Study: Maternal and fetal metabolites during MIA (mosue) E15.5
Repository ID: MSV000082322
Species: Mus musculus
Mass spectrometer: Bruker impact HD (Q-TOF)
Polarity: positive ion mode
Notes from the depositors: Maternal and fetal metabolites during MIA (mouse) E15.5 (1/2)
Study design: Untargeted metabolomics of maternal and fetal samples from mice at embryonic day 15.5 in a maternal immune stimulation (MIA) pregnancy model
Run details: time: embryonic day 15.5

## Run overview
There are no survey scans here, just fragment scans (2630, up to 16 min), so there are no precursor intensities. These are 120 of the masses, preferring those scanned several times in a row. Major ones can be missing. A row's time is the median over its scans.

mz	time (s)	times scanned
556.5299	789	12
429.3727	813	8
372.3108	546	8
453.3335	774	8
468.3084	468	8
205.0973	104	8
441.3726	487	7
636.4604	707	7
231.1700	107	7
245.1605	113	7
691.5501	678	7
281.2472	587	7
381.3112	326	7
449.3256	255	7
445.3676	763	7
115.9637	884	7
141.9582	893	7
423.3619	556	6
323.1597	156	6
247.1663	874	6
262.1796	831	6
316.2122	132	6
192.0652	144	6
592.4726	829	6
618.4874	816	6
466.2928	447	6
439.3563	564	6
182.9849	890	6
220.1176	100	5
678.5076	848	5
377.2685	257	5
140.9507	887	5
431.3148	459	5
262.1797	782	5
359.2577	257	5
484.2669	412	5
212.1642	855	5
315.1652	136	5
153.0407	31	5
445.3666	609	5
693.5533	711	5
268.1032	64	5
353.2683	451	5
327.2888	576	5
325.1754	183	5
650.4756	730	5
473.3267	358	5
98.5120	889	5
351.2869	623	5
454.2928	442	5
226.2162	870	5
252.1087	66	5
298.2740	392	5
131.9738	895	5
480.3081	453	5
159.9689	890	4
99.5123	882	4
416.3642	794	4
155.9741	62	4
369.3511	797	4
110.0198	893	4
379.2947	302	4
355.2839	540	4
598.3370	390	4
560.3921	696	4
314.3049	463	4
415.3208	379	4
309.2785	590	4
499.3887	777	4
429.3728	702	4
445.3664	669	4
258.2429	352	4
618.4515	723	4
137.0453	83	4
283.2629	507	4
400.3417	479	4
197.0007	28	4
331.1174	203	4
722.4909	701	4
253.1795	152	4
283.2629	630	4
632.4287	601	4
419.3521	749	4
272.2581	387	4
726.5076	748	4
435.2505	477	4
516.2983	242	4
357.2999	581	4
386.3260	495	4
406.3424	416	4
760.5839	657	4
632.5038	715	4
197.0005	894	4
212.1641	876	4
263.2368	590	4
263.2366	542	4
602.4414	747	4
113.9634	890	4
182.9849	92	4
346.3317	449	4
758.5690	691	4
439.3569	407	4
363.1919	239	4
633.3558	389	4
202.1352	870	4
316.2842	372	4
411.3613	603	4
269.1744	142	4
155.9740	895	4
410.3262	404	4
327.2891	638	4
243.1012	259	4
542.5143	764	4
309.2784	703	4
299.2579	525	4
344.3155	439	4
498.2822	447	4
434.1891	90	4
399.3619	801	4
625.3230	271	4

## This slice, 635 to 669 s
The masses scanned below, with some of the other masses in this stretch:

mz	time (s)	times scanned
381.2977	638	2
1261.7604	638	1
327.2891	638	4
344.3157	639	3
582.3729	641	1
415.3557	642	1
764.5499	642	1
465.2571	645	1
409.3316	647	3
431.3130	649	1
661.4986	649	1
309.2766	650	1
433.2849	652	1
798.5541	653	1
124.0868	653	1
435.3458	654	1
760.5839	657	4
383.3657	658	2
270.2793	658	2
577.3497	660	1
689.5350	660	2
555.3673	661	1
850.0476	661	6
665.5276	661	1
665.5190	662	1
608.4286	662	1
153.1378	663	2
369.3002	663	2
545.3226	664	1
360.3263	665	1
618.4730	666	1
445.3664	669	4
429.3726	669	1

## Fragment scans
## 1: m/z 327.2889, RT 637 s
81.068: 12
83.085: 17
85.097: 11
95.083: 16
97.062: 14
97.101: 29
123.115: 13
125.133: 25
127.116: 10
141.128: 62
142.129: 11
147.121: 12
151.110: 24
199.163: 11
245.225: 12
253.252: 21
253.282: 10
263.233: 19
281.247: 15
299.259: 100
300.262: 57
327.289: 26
Tentative composition C20H39O3+. This ion alone may not settle the call.
Peaks:
- 327.289 C20H39O3+ precursor
- 299.259 C18H35O3+ loss of C2H4
- 281.247 C18H33O2+ loss of C2H6O
- 253.252 C17H33O+ loss of C3H6O2
- 245.225 C18H29+
- 141.128 C9H17O+ loss of C11H22O2
- 125.133 C9H17+
- 97.101 C7H13+
- 83.085 C6H11+

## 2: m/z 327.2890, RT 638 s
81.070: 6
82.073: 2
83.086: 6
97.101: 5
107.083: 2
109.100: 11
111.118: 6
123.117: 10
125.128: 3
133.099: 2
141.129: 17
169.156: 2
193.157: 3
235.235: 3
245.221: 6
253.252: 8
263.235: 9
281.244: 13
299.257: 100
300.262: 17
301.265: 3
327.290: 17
Tentative composition C20H39O3+. This ion alone may not settle the call.
Peaks:
- 327.290 C20H39O3+ precursor
- 299.257 C18H35O3+ loss of C2H4
- 253.252 C17H33O+ loss of C3H6O2
- 123.117 C9H15+
- 97.101 C7H13+
- 83.086 C6H11+
- 81.070 C6H9+

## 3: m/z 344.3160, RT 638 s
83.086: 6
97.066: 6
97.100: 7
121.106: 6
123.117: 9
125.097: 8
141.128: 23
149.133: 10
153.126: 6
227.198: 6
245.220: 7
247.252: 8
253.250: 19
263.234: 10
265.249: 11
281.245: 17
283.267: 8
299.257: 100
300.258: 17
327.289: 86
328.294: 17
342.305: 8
Ion formula C20H42NO3+; adduct and structure open. This scan alone may not settle the call.
Peaks:
- 327.289 C20H39O3+ loss of NH3
- 299.257 C18H35O3+ loss of C2H7N
- 123.117 C9H15+
- 83.086 C6H11+

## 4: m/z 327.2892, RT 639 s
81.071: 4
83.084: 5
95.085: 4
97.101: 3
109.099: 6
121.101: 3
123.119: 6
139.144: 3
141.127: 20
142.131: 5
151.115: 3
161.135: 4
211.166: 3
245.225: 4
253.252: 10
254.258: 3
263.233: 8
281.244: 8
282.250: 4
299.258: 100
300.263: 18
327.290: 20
Ion formula C20H39O3+; adduct and structure open. This ion alone may not settle the call.
Peaks:
- 327.290 C20H39O3+ precursor
- 299.258 C18H35O3+ loss of C2H4
- 253.252 C17H33O+ loss of C3H6O2
- 245.225 C18H29+
- 141.127 C9H17O+ loss of C11H22O2

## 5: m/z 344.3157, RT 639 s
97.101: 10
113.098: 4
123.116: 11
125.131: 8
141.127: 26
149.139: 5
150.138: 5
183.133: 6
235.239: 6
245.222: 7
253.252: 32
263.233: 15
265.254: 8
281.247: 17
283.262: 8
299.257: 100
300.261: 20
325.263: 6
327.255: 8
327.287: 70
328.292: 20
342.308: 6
Ion formula C20H42NO3+; adduct and structure open. This scan alone may not settle the call.
Peaks:
- 299.257 C18H35O3+ loss of C2H7N
- 283.262 C18H35O2+ loss of C2H7NO
- 281.247 C18H33O2+
- 253.252 C17H33O+ loss of C3H9NO2
- 141.127 C9H17O+
- 123.116 C9H15+
- 97.101 C7H13+

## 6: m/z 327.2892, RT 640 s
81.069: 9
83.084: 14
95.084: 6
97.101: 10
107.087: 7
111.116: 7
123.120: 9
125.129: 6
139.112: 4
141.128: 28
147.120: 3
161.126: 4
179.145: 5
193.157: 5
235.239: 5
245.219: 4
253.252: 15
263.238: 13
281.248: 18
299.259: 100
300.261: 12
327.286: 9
Ion formula C20H39O3+; adduct and structure open. This ion alone may not settle the call.

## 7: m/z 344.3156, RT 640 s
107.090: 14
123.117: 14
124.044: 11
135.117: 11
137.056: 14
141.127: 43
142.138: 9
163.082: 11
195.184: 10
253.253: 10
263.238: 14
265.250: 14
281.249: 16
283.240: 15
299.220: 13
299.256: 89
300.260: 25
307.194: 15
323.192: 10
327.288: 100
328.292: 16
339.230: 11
Ion formula C20H42NO3+; adduct and structure open.

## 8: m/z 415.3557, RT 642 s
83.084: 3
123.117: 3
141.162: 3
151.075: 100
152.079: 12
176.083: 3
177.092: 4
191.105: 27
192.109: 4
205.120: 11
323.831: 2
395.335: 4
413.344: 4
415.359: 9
Fragments with one fitting formula: 151.075 C9H11O2+. Formula candidates: C28H47O2+, score 0.14. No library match.

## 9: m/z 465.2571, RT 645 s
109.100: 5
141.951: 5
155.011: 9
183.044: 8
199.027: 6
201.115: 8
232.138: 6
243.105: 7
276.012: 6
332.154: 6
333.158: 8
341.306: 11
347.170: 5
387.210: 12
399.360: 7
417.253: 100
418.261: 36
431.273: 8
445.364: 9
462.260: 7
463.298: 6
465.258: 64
Neutral losses: CH4S to 417.253, C6H6 to 387.210. Formula candidates: C28H37N2O2S+, score 0.10. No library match.

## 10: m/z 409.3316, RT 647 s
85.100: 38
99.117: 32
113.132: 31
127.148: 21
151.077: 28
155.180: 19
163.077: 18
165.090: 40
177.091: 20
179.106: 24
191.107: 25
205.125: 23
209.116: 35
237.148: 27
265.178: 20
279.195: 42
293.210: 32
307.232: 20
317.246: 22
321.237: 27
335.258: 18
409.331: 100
Fragments with one fitting formula: 127.148 C9H19+, 113.132 C8H17+, 99.117 C7H15+. No formula scored well. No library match.

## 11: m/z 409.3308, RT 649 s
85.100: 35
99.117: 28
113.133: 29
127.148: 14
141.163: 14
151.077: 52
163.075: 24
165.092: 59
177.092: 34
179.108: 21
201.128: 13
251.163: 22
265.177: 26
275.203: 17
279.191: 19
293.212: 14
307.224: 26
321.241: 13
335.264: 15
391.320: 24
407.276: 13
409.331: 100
Neutral losses: H2O to 391.320. Fragments with one fitting formula: 141.163 C10H21+, 127.148 C9H19+, 113.133 C8H17+, 99.117 C7H15+. No formula scored well. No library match.

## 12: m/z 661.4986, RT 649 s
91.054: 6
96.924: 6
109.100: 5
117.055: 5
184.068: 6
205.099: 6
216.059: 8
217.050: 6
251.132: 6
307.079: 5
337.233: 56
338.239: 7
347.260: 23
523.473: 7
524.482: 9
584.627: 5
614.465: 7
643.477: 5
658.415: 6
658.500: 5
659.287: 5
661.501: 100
Fragments with one fitting formula: 117.055 C5H9O3+, 109.100 C8H13+, 91.054 C7H7+. No formula scored well. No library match.

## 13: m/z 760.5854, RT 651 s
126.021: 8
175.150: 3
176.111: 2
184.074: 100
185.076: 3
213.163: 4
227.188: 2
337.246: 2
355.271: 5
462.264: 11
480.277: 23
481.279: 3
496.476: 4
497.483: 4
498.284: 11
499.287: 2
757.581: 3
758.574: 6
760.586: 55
PC 34:1, C42H82NO8P, [M+H]+; phosphatidylcholine by its class-specific fragments.
Peaks:
- 760.586 C42H83NO8P+ precursor
- 184.074 C5H15NO4P+

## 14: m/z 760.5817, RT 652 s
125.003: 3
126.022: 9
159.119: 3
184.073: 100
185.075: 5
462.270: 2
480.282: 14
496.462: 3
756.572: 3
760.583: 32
[M+H]+ of PC 34:1, C42H82NO8P (rule-based lipid annotation).
Peaks:
- 184.073 C5H15NO4P+

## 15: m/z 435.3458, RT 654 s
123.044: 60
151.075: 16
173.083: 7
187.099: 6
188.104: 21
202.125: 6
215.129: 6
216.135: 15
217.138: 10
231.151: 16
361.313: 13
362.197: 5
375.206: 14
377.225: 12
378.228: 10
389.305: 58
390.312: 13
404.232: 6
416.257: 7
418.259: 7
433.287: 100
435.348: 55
Tentative composition C27H47O4+.
Peaks:
- 435.348 C27H47O4+ precursor
- 390.312 C25H42O3+•
- 389.305 C25H41O3+ loss of C2H6O
- 151.075 C9H11O2+
- 123.044 C7H7O2+

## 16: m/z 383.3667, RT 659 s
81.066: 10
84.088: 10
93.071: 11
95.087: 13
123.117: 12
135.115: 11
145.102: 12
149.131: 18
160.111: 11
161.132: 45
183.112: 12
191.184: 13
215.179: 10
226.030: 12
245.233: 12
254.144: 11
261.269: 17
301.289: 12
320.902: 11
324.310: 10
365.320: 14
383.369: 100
Tentative composition C28H47+.

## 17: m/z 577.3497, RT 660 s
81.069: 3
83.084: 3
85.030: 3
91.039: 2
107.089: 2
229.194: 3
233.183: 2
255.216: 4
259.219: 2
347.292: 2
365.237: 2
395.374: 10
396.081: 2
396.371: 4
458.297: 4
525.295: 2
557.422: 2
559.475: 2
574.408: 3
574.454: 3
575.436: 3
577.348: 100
Tentative composition C34H50NaO6+. This ion alone may not settle the call.

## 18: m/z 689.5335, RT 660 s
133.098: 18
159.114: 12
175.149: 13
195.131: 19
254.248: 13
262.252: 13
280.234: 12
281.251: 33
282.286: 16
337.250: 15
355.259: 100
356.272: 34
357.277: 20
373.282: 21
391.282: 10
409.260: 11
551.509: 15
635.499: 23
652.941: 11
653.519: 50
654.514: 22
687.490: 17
No formula scored well. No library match.

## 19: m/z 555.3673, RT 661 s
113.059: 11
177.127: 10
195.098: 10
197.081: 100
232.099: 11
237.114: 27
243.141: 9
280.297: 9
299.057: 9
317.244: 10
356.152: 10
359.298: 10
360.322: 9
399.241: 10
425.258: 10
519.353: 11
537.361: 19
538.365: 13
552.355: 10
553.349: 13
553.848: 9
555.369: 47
Tentative composition C34H51O6+.
Peaks:
- 555.369 C34H51O6+ precursor
- 538.365 C34H50O5+•
- 197.081 C10H13O4+
- 177.127 C12H17O+
- 113.059 C6H9O2+

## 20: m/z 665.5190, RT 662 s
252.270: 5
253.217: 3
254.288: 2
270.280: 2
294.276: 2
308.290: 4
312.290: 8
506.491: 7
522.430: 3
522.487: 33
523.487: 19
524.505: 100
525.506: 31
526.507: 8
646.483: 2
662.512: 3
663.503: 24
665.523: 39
Tentatively the lipid PE-Cer 33:0;O3 (C35H73N2O7P, [M+H]+).
Peaks:
- 665.523 C35H74N2O7P+ precursor
- 524.505 C33H66NO3+ loss of C2H8NO4P
- 522.487 C33H64NO3+
- 506.491 C33H64NO2+
- 312.290 C19H38NO2+

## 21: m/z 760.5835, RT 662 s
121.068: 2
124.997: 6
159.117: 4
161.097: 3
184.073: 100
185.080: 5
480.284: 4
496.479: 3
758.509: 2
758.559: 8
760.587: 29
Fragments are those of a phosphatidylcholine. Mass fits PC 34:1, C42H82NO8P, as [M+H]+.
Peaks:
- 760.587 C42H83NO8P+ precursor
- 185.080 C9H13O4+
- 184.073 C5H15NO4P+

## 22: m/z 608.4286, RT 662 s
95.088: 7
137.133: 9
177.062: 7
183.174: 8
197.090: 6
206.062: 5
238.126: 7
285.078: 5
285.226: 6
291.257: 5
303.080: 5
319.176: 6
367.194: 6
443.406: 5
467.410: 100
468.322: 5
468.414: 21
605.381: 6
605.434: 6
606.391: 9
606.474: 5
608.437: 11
PE 26:0, C31H62NO8P, [M+H]+; phosphatidylethanolamine by its class-specific fragments.
Peaks:
- 467.410 C29H55O4+ loss of C2H8NO4P
- 183.174 C12H23O+
- 137.133 C10H17+

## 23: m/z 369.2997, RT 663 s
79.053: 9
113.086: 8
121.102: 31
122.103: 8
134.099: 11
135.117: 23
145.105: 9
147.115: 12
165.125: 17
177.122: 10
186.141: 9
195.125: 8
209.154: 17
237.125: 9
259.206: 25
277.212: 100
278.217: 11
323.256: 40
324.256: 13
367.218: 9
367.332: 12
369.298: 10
Likely formula C22H40O4 ([M+H]+, ion C22H41O4+). Some main peaks are unassigned, so the spectrum may be mixed.

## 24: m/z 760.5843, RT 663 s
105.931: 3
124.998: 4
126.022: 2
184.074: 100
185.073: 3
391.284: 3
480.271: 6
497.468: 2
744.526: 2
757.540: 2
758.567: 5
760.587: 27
PC 34:1, C42H82NO8P, [M+H]+; phosphatidylcholine by its class-specific fragments.
Peaks:
- 760.587 C42H83NO8P+ precursor
- 480.271 C22H43NO8P+
- 184.074 C5H15NO4P+

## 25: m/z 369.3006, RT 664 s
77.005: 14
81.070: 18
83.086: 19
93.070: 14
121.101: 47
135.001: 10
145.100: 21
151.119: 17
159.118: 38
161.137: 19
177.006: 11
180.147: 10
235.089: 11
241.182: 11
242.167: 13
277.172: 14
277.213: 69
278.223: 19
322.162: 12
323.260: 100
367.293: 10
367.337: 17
Tentative composition C22H41O4+. This scan alone may not settle the call.

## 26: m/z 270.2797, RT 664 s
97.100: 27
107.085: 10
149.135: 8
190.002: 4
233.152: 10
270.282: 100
Fragments with one fitting formula: 97.100 C7H13+. No formula scored well. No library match.

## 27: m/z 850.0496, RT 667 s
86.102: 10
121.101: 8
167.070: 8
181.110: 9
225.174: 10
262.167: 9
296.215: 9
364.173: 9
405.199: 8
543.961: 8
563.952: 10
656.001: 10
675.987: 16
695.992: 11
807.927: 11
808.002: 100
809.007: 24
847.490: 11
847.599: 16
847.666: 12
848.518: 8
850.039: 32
Neutral losses: C3H6 to 808.002. Fragments with one fitting formula: 121.101 C9H13+. No formula scored well. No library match.

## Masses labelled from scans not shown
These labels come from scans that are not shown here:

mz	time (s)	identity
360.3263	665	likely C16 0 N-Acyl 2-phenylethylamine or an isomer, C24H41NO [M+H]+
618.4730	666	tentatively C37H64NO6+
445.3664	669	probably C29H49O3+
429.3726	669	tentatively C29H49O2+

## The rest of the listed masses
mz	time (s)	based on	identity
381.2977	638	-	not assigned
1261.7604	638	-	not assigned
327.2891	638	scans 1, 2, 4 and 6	tentatively C20H39O3+
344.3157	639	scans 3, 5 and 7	probably C20H42NO3+
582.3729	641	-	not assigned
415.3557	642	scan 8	not assigned
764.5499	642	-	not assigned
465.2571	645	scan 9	not assigned
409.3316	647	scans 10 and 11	not assigned
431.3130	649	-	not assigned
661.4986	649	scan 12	not assigned
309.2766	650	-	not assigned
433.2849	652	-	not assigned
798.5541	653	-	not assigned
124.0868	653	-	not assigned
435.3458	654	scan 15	tentatively C27H47O4+
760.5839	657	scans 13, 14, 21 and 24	PC 34:1, C42H82NO8P [M+H]+
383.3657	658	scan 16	tentatively C28H47+
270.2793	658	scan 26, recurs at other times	not assigned (perhaps background, or a peak's tail)
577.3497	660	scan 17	tentatively C34H50NaO6+
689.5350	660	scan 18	not assigned
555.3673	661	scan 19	tentatively C34H51O6+
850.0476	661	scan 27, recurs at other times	not assigned (perhaps background, or a peak's tail)
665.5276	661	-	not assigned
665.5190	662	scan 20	tentatively PE-Cer 33:0;O3, C35H73N2O7P [M+H]+
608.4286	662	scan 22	PE 26:0, C31H62NO8P [M+H]+
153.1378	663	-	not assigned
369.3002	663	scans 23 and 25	probably C22H40O4 [M+H]+ (the spectrum may be mixed)
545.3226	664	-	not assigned